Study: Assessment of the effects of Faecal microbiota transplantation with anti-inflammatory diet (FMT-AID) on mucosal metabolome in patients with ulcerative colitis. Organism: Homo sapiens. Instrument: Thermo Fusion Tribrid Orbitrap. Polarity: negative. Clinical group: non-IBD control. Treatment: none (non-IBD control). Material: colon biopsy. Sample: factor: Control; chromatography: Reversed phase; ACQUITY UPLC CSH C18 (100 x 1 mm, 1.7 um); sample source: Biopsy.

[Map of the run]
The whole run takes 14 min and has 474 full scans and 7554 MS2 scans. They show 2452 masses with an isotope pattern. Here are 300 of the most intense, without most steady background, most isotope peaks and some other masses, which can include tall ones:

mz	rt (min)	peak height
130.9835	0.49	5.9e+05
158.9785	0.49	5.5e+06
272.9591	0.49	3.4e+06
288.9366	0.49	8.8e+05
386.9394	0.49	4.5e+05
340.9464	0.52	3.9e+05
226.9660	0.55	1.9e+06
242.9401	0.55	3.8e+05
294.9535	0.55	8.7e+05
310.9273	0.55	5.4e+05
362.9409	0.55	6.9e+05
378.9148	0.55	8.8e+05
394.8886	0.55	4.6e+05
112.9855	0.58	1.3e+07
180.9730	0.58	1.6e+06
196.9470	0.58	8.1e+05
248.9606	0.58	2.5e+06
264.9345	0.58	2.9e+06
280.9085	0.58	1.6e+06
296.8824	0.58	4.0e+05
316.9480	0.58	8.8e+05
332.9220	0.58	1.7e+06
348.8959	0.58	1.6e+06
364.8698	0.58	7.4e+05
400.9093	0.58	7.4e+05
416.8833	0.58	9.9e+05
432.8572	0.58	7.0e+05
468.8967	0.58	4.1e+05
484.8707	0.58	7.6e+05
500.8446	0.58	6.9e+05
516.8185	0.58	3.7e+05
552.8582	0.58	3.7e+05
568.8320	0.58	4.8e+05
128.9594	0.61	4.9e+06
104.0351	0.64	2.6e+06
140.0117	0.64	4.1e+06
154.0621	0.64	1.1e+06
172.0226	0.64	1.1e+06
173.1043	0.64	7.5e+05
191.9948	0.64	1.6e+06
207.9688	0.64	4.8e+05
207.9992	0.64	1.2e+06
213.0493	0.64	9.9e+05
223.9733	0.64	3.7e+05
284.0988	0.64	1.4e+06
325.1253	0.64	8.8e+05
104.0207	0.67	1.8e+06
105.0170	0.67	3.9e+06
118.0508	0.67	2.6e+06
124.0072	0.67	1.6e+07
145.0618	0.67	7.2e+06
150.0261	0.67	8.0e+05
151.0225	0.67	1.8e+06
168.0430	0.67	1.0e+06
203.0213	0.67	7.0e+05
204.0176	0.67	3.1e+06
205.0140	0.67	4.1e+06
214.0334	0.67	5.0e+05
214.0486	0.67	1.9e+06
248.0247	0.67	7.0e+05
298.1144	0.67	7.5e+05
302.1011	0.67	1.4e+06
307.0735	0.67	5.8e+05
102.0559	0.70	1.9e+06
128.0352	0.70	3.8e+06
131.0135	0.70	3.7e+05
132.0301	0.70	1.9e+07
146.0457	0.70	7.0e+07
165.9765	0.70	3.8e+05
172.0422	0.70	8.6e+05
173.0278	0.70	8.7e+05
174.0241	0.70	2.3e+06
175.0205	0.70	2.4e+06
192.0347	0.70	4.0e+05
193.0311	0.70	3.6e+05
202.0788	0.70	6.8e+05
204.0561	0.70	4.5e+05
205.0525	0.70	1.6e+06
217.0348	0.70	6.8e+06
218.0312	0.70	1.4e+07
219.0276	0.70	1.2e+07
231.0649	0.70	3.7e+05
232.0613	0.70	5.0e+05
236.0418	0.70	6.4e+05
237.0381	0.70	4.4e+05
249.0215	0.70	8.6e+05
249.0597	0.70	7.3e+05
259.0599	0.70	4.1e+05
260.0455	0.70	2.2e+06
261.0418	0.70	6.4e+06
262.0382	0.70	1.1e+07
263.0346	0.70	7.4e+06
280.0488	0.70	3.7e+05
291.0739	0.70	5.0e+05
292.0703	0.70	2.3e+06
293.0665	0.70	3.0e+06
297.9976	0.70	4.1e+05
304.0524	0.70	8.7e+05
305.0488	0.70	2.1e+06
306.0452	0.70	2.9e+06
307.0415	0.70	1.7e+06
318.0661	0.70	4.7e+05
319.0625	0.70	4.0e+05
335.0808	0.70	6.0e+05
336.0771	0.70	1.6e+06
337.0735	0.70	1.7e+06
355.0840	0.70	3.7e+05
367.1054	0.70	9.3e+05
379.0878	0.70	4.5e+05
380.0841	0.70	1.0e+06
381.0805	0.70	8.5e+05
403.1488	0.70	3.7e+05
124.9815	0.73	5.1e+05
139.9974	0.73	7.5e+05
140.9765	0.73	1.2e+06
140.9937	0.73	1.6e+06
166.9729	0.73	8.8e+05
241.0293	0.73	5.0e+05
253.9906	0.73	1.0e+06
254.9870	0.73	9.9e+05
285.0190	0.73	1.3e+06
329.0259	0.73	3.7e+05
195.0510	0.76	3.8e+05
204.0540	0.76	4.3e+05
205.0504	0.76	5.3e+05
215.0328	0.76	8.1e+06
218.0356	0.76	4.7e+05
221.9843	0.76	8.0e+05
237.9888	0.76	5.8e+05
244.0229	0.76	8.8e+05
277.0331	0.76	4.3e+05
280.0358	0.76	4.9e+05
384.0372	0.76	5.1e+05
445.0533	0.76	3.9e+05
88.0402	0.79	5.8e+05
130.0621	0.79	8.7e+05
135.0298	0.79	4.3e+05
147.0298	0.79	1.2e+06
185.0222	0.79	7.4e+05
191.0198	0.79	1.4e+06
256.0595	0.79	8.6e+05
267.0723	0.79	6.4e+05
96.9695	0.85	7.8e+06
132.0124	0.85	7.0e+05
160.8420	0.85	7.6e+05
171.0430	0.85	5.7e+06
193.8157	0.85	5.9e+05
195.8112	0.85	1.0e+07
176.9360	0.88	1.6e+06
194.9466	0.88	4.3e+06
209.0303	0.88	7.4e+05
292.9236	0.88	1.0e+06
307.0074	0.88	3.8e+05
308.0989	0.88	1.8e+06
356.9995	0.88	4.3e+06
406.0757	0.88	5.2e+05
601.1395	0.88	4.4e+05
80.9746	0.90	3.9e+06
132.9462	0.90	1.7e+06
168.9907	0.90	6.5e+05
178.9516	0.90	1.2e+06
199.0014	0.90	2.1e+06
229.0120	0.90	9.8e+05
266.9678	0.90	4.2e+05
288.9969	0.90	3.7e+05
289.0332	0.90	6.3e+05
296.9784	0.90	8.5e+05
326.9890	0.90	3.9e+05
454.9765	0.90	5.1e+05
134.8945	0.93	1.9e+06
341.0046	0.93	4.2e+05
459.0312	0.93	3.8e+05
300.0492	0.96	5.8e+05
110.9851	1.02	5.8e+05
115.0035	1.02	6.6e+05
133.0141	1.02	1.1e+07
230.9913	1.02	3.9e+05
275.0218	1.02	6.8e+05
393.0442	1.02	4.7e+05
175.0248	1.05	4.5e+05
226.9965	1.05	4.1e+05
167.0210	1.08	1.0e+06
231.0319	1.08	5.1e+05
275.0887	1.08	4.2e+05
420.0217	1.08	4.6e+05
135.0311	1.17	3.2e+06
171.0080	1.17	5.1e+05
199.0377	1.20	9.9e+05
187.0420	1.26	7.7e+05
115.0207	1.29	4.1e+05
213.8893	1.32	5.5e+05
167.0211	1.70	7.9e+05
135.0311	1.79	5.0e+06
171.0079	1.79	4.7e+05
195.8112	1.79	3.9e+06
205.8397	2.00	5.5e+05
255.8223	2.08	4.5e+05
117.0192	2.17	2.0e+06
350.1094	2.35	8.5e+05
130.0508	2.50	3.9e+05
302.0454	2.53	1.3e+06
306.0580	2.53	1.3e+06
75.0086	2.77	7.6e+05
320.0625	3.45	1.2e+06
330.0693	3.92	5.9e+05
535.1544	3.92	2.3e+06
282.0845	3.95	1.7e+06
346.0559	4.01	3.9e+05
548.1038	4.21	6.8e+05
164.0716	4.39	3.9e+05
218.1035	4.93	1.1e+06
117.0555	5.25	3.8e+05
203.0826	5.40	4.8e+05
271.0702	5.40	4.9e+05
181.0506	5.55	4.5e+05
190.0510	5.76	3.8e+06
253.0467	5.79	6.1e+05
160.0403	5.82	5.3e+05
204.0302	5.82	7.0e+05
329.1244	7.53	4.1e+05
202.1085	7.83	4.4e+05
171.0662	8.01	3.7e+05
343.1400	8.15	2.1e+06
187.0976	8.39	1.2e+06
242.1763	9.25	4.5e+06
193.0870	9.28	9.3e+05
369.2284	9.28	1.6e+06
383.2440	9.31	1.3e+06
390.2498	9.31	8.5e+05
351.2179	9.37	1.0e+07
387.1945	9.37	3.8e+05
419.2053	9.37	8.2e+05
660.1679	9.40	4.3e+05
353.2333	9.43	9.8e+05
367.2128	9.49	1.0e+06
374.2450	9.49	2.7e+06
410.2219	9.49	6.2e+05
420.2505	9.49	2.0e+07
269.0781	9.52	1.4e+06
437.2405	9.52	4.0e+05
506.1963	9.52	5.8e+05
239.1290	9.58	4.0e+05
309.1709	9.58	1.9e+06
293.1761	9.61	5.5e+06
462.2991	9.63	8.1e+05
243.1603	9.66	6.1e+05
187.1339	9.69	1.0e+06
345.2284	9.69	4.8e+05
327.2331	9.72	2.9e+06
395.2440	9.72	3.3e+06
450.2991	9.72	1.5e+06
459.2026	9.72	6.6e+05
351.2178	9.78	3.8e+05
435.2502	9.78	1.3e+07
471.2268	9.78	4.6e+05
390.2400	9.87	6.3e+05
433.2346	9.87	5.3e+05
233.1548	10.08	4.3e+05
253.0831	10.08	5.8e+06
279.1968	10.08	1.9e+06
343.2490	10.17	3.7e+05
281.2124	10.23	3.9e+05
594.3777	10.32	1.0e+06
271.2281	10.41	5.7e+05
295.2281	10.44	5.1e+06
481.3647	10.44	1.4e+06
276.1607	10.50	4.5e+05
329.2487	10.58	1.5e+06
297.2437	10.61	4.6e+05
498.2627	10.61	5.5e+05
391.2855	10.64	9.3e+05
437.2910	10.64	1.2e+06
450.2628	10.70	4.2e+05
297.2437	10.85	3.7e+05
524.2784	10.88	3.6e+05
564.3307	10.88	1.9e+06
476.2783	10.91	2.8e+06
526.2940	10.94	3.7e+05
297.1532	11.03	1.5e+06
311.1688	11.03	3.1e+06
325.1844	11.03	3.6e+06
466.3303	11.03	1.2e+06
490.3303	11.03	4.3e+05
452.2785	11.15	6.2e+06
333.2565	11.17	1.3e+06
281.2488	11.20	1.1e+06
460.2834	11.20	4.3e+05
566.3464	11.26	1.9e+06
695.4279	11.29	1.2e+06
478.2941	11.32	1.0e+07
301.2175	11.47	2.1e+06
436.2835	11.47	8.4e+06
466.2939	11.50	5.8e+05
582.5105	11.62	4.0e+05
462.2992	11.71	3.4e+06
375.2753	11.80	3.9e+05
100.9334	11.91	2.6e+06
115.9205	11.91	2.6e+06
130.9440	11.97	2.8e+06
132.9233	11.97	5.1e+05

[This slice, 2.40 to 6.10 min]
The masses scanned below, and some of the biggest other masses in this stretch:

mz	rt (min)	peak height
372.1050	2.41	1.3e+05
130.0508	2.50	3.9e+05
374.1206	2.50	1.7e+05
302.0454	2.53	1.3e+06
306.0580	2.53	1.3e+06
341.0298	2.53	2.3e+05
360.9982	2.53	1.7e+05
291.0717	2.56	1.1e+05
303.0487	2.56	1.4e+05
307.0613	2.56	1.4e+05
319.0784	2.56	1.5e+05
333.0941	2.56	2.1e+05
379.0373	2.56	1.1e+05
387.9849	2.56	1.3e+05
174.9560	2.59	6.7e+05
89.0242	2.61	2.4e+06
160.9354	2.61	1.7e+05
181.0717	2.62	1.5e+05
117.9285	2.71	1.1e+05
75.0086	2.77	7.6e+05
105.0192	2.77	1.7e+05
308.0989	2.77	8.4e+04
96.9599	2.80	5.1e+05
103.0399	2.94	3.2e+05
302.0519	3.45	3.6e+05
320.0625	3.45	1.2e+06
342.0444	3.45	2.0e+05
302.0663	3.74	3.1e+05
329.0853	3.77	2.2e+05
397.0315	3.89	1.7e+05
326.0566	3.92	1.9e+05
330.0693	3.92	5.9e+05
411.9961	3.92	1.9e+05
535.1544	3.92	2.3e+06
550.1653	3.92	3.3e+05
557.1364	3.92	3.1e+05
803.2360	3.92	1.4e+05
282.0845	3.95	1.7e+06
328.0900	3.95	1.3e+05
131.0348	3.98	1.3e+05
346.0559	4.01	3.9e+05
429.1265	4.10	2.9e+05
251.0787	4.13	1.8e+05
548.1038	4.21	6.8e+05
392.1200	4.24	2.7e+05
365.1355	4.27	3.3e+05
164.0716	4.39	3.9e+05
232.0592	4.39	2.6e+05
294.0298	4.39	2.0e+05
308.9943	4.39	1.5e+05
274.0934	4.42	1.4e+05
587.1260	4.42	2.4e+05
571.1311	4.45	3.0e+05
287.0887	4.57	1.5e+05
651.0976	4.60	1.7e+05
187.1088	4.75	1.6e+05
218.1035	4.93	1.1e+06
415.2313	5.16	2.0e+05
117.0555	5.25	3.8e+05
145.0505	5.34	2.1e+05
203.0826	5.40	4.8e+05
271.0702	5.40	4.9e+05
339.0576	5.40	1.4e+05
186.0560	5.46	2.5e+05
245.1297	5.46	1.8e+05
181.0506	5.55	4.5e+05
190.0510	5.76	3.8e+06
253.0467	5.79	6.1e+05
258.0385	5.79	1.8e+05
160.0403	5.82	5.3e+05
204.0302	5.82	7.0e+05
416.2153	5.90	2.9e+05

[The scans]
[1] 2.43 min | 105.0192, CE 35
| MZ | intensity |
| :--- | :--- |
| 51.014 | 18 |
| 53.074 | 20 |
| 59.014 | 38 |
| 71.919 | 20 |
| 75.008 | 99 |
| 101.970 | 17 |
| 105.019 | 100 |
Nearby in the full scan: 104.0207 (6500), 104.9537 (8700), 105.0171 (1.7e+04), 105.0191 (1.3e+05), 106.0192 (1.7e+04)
Best ion formula, uncertain: C3H5O4-. Estimated probability 0.85.
Assigned peaks: 59.014 = C2H3O2- loss of CH2O2; 75.008 = C2H3O3- loss of CH2O; 105.019 = C3H5O4- (precursor)

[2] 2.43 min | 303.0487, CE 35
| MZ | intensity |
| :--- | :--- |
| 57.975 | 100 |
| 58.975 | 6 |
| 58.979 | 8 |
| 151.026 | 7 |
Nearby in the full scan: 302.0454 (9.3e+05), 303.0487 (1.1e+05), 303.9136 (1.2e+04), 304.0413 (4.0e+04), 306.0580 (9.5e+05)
Likely inorganic or metal-containing ion. Estimated probability 0.80.

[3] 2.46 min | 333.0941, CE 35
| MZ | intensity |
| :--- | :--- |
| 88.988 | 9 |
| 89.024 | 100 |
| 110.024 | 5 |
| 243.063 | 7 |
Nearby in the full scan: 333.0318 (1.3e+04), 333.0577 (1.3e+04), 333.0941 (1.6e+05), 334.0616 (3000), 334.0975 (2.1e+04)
Likely formula C12H18N2O9 ([M-H]-, ion C12H17N2O9-). Estimated probability 0.82.
Assigned peaks: 88.988 = C2HO4-; 89.024 = C3H5O3-; 110.024 = C5H4NO2-

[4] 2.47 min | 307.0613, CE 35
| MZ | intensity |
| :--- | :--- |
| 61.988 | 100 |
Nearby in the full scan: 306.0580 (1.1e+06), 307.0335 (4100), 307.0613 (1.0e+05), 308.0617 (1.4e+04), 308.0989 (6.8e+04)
Likely inorganic or metal-containing ion. This scan alone may not settle the call. Estimated probability 0.78.

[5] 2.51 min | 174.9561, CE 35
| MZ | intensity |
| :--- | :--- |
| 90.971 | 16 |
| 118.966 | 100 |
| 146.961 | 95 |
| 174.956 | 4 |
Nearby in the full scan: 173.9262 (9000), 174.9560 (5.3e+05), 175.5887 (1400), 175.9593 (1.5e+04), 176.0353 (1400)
Likely calcium adduct ion: CaC3H3O6-. Estimated probability 0.89.

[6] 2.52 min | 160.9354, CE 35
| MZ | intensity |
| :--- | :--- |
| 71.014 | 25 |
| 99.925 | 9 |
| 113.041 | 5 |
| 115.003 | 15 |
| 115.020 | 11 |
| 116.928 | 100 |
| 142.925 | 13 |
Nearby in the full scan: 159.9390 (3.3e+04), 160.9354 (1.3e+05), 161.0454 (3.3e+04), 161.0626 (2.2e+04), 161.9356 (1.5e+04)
Likely iron adduct ion: FeCH3N3OS-. Estimated probability 0.95.

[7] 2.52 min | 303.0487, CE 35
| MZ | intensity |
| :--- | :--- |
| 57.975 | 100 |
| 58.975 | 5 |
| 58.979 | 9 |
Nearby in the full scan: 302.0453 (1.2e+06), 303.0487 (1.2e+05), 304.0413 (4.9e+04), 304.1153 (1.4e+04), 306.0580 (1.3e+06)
Likely inorganic or metal-containing ion. Estimated probability 0.80.

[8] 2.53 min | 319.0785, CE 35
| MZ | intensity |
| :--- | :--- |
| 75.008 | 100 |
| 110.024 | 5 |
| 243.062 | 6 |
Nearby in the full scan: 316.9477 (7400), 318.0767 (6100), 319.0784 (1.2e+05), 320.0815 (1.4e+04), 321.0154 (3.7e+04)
Best ion formula, uncertain: C11H15N2O9-. Estimated probability 0.89.
Assigned peaks: 75.008 = C2H3O3-; 110.024 = C5H4NO2-; 243.062 = C9H11N2O6- loss of C2H4O3

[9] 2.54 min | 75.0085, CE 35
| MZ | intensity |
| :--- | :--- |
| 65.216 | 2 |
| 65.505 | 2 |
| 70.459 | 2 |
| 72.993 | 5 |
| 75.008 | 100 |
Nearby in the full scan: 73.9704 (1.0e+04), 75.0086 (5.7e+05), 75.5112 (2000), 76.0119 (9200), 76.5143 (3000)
The ion is C2H3O3-. This scan alone may not settle the call.

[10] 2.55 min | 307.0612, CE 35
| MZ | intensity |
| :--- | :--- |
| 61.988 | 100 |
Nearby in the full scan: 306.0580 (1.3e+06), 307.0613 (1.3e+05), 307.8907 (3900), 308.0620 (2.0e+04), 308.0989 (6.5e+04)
Likely inorganic or metal-containing ion. This scan alone may not settle the call. Estimated probability 0.78.

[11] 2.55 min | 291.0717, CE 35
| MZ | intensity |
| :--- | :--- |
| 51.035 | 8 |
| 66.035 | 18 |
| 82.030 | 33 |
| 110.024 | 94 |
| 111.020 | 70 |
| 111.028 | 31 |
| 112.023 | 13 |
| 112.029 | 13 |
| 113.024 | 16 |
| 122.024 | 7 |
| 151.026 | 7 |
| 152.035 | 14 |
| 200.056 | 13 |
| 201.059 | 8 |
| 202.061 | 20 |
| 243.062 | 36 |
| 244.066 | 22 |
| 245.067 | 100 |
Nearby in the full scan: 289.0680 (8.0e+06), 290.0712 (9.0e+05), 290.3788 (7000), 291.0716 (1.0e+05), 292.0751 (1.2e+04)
Unassigned.

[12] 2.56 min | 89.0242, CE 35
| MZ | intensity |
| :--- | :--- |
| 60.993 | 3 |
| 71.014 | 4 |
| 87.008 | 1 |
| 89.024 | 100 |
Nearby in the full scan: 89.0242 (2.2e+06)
[M-H]- of C3H6O3, probably Lactic acid, CC(O)C(=O)O. Estimated probability 0.87.
Assigned peaks: 60.993 = CHO3- loss of C2H4; 71.014 = C3H3O2- loss of H2O; 89.024 = C3H5O3- (precursor)
Chance of each structure for C3H6O3 [M-H]-: 0.87 Lactic acid, CC(O)C(=O)O; 0.06 Dihydroxyacetone, O=C(CO)CO; 0.07 other

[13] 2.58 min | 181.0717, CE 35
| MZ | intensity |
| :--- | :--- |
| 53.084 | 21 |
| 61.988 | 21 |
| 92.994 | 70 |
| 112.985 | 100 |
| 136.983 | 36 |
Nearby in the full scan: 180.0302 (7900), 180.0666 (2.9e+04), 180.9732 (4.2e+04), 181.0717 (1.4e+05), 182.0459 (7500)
Best ion formula, uncertain: C6H13O6-. Some main peaks are unassigned, so the spectrum may be mixed.

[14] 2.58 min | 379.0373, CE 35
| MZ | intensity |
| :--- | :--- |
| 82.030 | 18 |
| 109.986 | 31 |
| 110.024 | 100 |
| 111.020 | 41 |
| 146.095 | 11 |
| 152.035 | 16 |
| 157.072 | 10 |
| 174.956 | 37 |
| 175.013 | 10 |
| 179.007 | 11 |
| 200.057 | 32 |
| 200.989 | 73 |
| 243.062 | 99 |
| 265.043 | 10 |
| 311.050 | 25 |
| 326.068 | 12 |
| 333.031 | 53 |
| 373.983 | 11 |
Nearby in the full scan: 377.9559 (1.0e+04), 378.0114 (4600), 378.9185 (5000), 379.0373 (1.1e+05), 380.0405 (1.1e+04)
Mass differences fit CH2O2 to 333.031. Ranked ion formulas (unconfirmed): C13H16ClN2O7S-, score 0.10.

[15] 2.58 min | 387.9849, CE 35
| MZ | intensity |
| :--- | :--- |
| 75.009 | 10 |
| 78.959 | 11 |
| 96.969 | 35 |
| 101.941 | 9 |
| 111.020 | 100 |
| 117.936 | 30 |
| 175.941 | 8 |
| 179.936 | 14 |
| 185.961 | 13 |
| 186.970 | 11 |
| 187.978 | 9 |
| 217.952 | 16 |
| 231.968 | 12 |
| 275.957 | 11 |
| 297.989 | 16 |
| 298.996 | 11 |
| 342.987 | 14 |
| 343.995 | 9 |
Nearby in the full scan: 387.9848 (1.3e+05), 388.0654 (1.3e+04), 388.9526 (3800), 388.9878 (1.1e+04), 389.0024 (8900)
Likely inorganic or metal-containing ion. Estimated probability 0.80.

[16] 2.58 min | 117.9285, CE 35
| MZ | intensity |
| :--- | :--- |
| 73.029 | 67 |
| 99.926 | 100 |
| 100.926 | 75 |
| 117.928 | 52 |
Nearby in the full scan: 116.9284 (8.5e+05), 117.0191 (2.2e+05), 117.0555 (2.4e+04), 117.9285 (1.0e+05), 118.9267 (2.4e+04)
Likely inorganic or metal-containing ion. Estimated probability 0.80.

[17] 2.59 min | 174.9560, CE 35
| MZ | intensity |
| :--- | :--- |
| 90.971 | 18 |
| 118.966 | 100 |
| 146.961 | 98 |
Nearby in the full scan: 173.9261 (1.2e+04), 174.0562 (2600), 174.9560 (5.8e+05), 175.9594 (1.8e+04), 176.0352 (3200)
Likely calcium adduct ion: CaC3H3O6-. Estimated probability 0.89.

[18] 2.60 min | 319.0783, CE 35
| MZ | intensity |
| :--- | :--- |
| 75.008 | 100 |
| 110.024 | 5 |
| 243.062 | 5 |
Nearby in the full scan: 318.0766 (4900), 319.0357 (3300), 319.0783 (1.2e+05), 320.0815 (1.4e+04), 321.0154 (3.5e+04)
Best ion formula, uncertain: C11H15N2O9-. Estimated probability 0.89.
Assigned peaks: 75.008 = C2H3O3-; 110.024 = C5H4NO2-; 243.062 = C9H11N2O6- loss of C2H4O3

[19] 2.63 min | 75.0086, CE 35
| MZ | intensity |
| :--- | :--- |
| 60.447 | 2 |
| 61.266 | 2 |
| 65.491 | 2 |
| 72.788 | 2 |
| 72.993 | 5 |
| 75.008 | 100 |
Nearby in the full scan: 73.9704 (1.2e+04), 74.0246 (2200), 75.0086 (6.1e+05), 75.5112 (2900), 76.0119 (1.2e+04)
The ion is C2H3O3-. This scan alone may not settle the call.

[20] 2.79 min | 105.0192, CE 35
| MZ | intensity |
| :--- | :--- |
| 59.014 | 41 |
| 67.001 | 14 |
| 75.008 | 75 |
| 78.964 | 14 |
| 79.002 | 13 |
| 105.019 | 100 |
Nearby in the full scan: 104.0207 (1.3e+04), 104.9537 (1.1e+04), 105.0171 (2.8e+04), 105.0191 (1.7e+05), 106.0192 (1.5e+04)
The ion is C3H5O4-. Estimated probability 0.92.
Assigned peaks: 59.014 = C2H3O2- loss of CH2O2; 75.008 = C2H3O3- loss of CH2O; 105.019 = C3H5O4- (precursor)

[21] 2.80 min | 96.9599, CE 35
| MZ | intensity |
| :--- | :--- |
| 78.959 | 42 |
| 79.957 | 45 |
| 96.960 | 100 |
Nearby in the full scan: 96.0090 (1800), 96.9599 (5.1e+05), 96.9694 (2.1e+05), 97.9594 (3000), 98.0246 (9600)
The ion is HO4S-. May be an in-source fragment. Estimated probability 0.91.

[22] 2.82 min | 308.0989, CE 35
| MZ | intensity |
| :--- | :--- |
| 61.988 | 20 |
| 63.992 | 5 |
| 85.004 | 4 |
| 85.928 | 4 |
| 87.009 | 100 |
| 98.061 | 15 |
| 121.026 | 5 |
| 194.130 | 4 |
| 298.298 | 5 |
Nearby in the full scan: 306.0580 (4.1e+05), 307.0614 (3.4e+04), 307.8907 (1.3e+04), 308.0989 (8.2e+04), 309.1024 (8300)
The ion is C11H18NO9-. Estimated probability 1.00. Likely class: Organooxygen compounds.
Assigned peaks: 87.009 = C3H3O3-; 98.061 = C5H8NO-

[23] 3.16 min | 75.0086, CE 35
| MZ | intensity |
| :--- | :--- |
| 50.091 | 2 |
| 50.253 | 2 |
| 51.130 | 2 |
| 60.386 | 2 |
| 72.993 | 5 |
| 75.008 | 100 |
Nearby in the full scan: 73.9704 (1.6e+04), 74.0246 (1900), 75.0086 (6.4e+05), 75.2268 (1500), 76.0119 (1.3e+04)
The ion is C2H3O3-. This scan alone may not settle the call.

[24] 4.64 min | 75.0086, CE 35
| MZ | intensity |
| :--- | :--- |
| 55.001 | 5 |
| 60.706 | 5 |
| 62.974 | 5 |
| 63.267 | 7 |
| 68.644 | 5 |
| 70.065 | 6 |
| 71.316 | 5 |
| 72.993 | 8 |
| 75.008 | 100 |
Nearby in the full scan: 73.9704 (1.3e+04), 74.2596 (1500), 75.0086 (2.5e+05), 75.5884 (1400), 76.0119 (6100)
Best ion formula, uncertain: C2H3O3-.

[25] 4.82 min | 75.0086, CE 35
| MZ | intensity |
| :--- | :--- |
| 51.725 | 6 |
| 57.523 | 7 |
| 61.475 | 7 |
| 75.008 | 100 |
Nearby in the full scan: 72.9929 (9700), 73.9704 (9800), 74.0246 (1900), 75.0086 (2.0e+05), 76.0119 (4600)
The ion is C2H3O3-. This scan alone may not settle the call.

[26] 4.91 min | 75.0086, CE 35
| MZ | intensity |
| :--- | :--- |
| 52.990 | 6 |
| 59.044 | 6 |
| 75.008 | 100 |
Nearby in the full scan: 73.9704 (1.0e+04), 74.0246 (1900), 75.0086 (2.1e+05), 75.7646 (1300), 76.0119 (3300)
The ion is C2H3O3-. This scan alone may not settle the call.

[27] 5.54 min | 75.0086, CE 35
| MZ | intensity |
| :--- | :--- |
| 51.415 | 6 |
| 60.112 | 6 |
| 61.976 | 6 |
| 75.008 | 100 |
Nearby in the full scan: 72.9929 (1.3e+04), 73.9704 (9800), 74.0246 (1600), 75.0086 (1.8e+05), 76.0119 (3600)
The ion is C2H3O3-. This scan alone may not settle the call.

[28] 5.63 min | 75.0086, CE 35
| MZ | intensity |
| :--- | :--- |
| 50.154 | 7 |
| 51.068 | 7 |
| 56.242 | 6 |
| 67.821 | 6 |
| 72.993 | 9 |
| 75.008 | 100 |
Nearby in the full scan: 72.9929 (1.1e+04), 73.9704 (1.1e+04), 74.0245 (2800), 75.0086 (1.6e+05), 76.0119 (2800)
The ion is C2H3O3-. This scan alone may not settle the call.

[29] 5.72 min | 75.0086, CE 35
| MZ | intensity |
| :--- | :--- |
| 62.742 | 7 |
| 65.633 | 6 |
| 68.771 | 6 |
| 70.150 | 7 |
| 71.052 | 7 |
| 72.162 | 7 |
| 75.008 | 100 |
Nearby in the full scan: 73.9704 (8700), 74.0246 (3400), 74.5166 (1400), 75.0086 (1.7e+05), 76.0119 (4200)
The ion is C2H3O3-. This scan alone may not settle the call.

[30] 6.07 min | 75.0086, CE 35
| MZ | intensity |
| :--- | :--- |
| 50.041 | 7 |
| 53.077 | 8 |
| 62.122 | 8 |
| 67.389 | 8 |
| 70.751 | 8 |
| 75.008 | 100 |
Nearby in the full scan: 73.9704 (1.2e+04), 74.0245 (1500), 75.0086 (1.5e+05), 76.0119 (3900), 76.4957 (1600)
The ion is C2H3O3-. This scan alone may not settle the call.

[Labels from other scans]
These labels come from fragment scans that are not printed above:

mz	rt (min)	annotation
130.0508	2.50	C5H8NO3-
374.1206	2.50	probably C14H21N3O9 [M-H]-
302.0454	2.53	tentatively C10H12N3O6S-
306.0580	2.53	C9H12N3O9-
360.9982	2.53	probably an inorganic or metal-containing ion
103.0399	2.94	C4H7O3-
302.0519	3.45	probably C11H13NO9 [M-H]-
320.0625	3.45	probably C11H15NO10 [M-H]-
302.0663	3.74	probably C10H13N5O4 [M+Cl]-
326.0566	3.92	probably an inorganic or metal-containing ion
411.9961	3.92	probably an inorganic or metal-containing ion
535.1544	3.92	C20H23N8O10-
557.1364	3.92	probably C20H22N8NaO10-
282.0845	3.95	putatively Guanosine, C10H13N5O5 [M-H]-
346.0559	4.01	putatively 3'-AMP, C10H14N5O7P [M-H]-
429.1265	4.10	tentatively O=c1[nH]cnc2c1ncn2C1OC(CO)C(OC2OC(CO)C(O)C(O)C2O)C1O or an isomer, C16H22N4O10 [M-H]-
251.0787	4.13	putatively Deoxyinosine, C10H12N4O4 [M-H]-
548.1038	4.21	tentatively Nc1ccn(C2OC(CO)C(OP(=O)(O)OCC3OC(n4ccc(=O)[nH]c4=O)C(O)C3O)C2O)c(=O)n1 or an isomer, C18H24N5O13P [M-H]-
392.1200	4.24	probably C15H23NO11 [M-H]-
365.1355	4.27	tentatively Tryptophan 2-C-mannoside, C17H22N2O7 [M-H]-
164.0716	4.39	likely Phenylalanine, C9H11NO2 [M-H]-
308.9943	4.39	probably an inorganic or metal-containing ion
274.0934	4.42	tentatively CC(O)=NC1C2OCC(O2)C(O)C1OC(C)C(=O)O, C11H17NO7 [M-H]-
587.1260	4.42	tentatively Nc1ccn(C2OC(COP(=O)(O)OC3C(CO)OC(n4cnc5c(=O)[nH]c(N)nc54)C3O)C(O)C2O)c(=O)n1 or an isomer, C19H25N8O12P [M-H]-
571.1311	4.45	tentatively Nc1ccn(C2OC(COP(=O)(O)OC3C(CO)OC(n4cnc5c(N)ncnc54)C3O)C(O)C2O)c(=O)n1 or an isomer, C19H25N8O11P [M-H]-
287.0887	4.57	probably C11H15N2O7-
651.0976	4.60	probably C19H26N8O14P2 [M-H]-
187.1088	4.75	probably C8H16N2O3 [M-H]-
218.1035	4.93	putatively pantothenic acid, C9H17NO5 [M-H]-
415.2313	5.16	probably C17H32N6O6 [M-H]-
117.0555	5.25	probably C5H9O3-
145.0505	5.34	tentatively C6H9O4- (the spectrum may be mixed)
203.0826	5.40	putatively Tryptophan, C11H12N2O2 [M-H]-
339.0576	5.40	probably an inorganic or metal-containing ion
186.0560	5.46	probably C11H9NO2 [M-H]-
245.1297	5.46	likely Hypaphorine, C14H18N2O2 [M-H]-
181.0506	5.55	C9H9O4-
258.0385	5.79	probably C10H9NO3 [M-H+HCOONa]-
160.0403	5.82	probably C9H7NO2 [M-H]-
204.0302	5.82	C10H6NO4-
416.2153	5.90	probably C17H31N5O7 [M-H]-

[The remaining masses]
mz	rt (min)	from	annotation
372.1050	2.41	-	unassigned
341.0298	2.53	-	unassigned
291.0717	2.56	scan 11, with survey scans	probably an isotope peak of 289.0679
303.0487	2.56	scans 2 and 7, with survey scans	probably an isotope peak of 302.0454
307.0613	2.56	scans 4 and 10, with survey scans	probably an isotope peak of 306.0580
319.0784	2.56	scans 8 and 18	tentatively C11H15N2O9-
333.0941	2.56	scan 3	probably C12H18N2O9 [M-H]-
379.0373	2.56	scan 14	unassigned
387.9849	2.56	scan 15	probably an inorganic or metal-containing ion
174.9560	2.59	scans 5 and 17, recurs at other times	probably a calcium adduct ion (perhaps background, or a peak's tail)
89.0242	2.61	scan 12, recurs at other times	likely Lactic acid, C3H6O3 [M-H]- (perhaps background, or a peak's tail)
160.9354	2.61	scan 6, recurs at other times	probably an iron adduct ion (perhaps background, or a peak's tail)
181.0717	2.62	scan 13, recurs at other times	tentatively C6H13O6- (the spectrum may be mixed) (perhaps background, or a peak's tail)
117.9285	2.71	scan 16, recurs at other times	probably an inorganic or metal-containing ion (perhaps background, or a peak's tail)
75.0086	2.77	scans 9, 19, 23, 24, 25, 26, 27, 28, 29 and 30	probably C2H3O3-
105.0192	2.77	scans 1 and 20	tentatively C3H5O4-
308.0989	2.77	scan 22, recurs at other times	C11H18NO9- (perhaps background, or a peak's tail)
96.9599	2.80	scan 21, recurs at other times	probably HO4S- (perhaps background, or a peak's tail)
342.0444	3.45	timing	probably [M+Na-2H]- of the molecule that gives 320.0625 (C11H15NO10)
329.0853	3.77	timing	probably [M+NO3]- of the molecule that gives 302.0663 (C10H13N5O4)
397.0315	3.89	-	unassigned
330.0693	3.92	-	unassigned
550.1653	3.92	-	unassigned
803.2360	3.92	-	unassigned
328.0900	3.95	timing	probably [M+HCOO]- of the molecule that gives 282.0845 (putatively Guanosine)
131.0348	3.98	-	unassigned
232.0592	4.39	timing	probably [M-H+HCOONa]- of the molecule that gives 164.0716 (likely Phenylalanine)
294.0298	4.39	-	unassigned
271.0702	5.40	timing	probably [M-H+HCOONa]- of the molecule that gives 203.0826 (putatively Tryptophan)
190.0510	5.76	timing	probably [M-H]- of the molecule that gives 258.0385 (C10H9NO3)
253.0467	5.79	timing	probably [M+NO3]- of the molecule that gives 258.0385 (C10H9NO3)

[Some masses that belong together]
- At 3.45 min, 2 masses probably come from one molecule, C11H15NO10: 320.0625 [M-H]- and 342.0444 [M+Na-2H]-.
- At 3.74 min, 2 masses probably come from one molecule, C10H13N5O4: 302.0663 [M+Cl]- and 329.0853 [M+NO3]-.
- At 3.95 min, 2 masses probably come from one molecule, putatively Guanosine (C10H13N5O5): 282.0845 [M-H]- and 328.0900 [M+HCOO]-.
- At 4.39 min, 2 masses probably come from one molecule, likely Phenylalanine (C9H11NO2): 164.0716 [M-H]- and 232.0592 [M-H+HCOONa]-.
- At 5.40 min, 2 masses probably come from one molecule, putatively Tryptophan (C11H12N2O2): 203.0826 [M-H]- and 271.0702 [M-H+HCOONa]-.
- At 5.79 min, 3 masses probably come from one molecule, C10H9NO3: 258.0385 [M-H+HCOONa]-, 190.0510 [M-H]- and 253.0467 [M+NO3]-.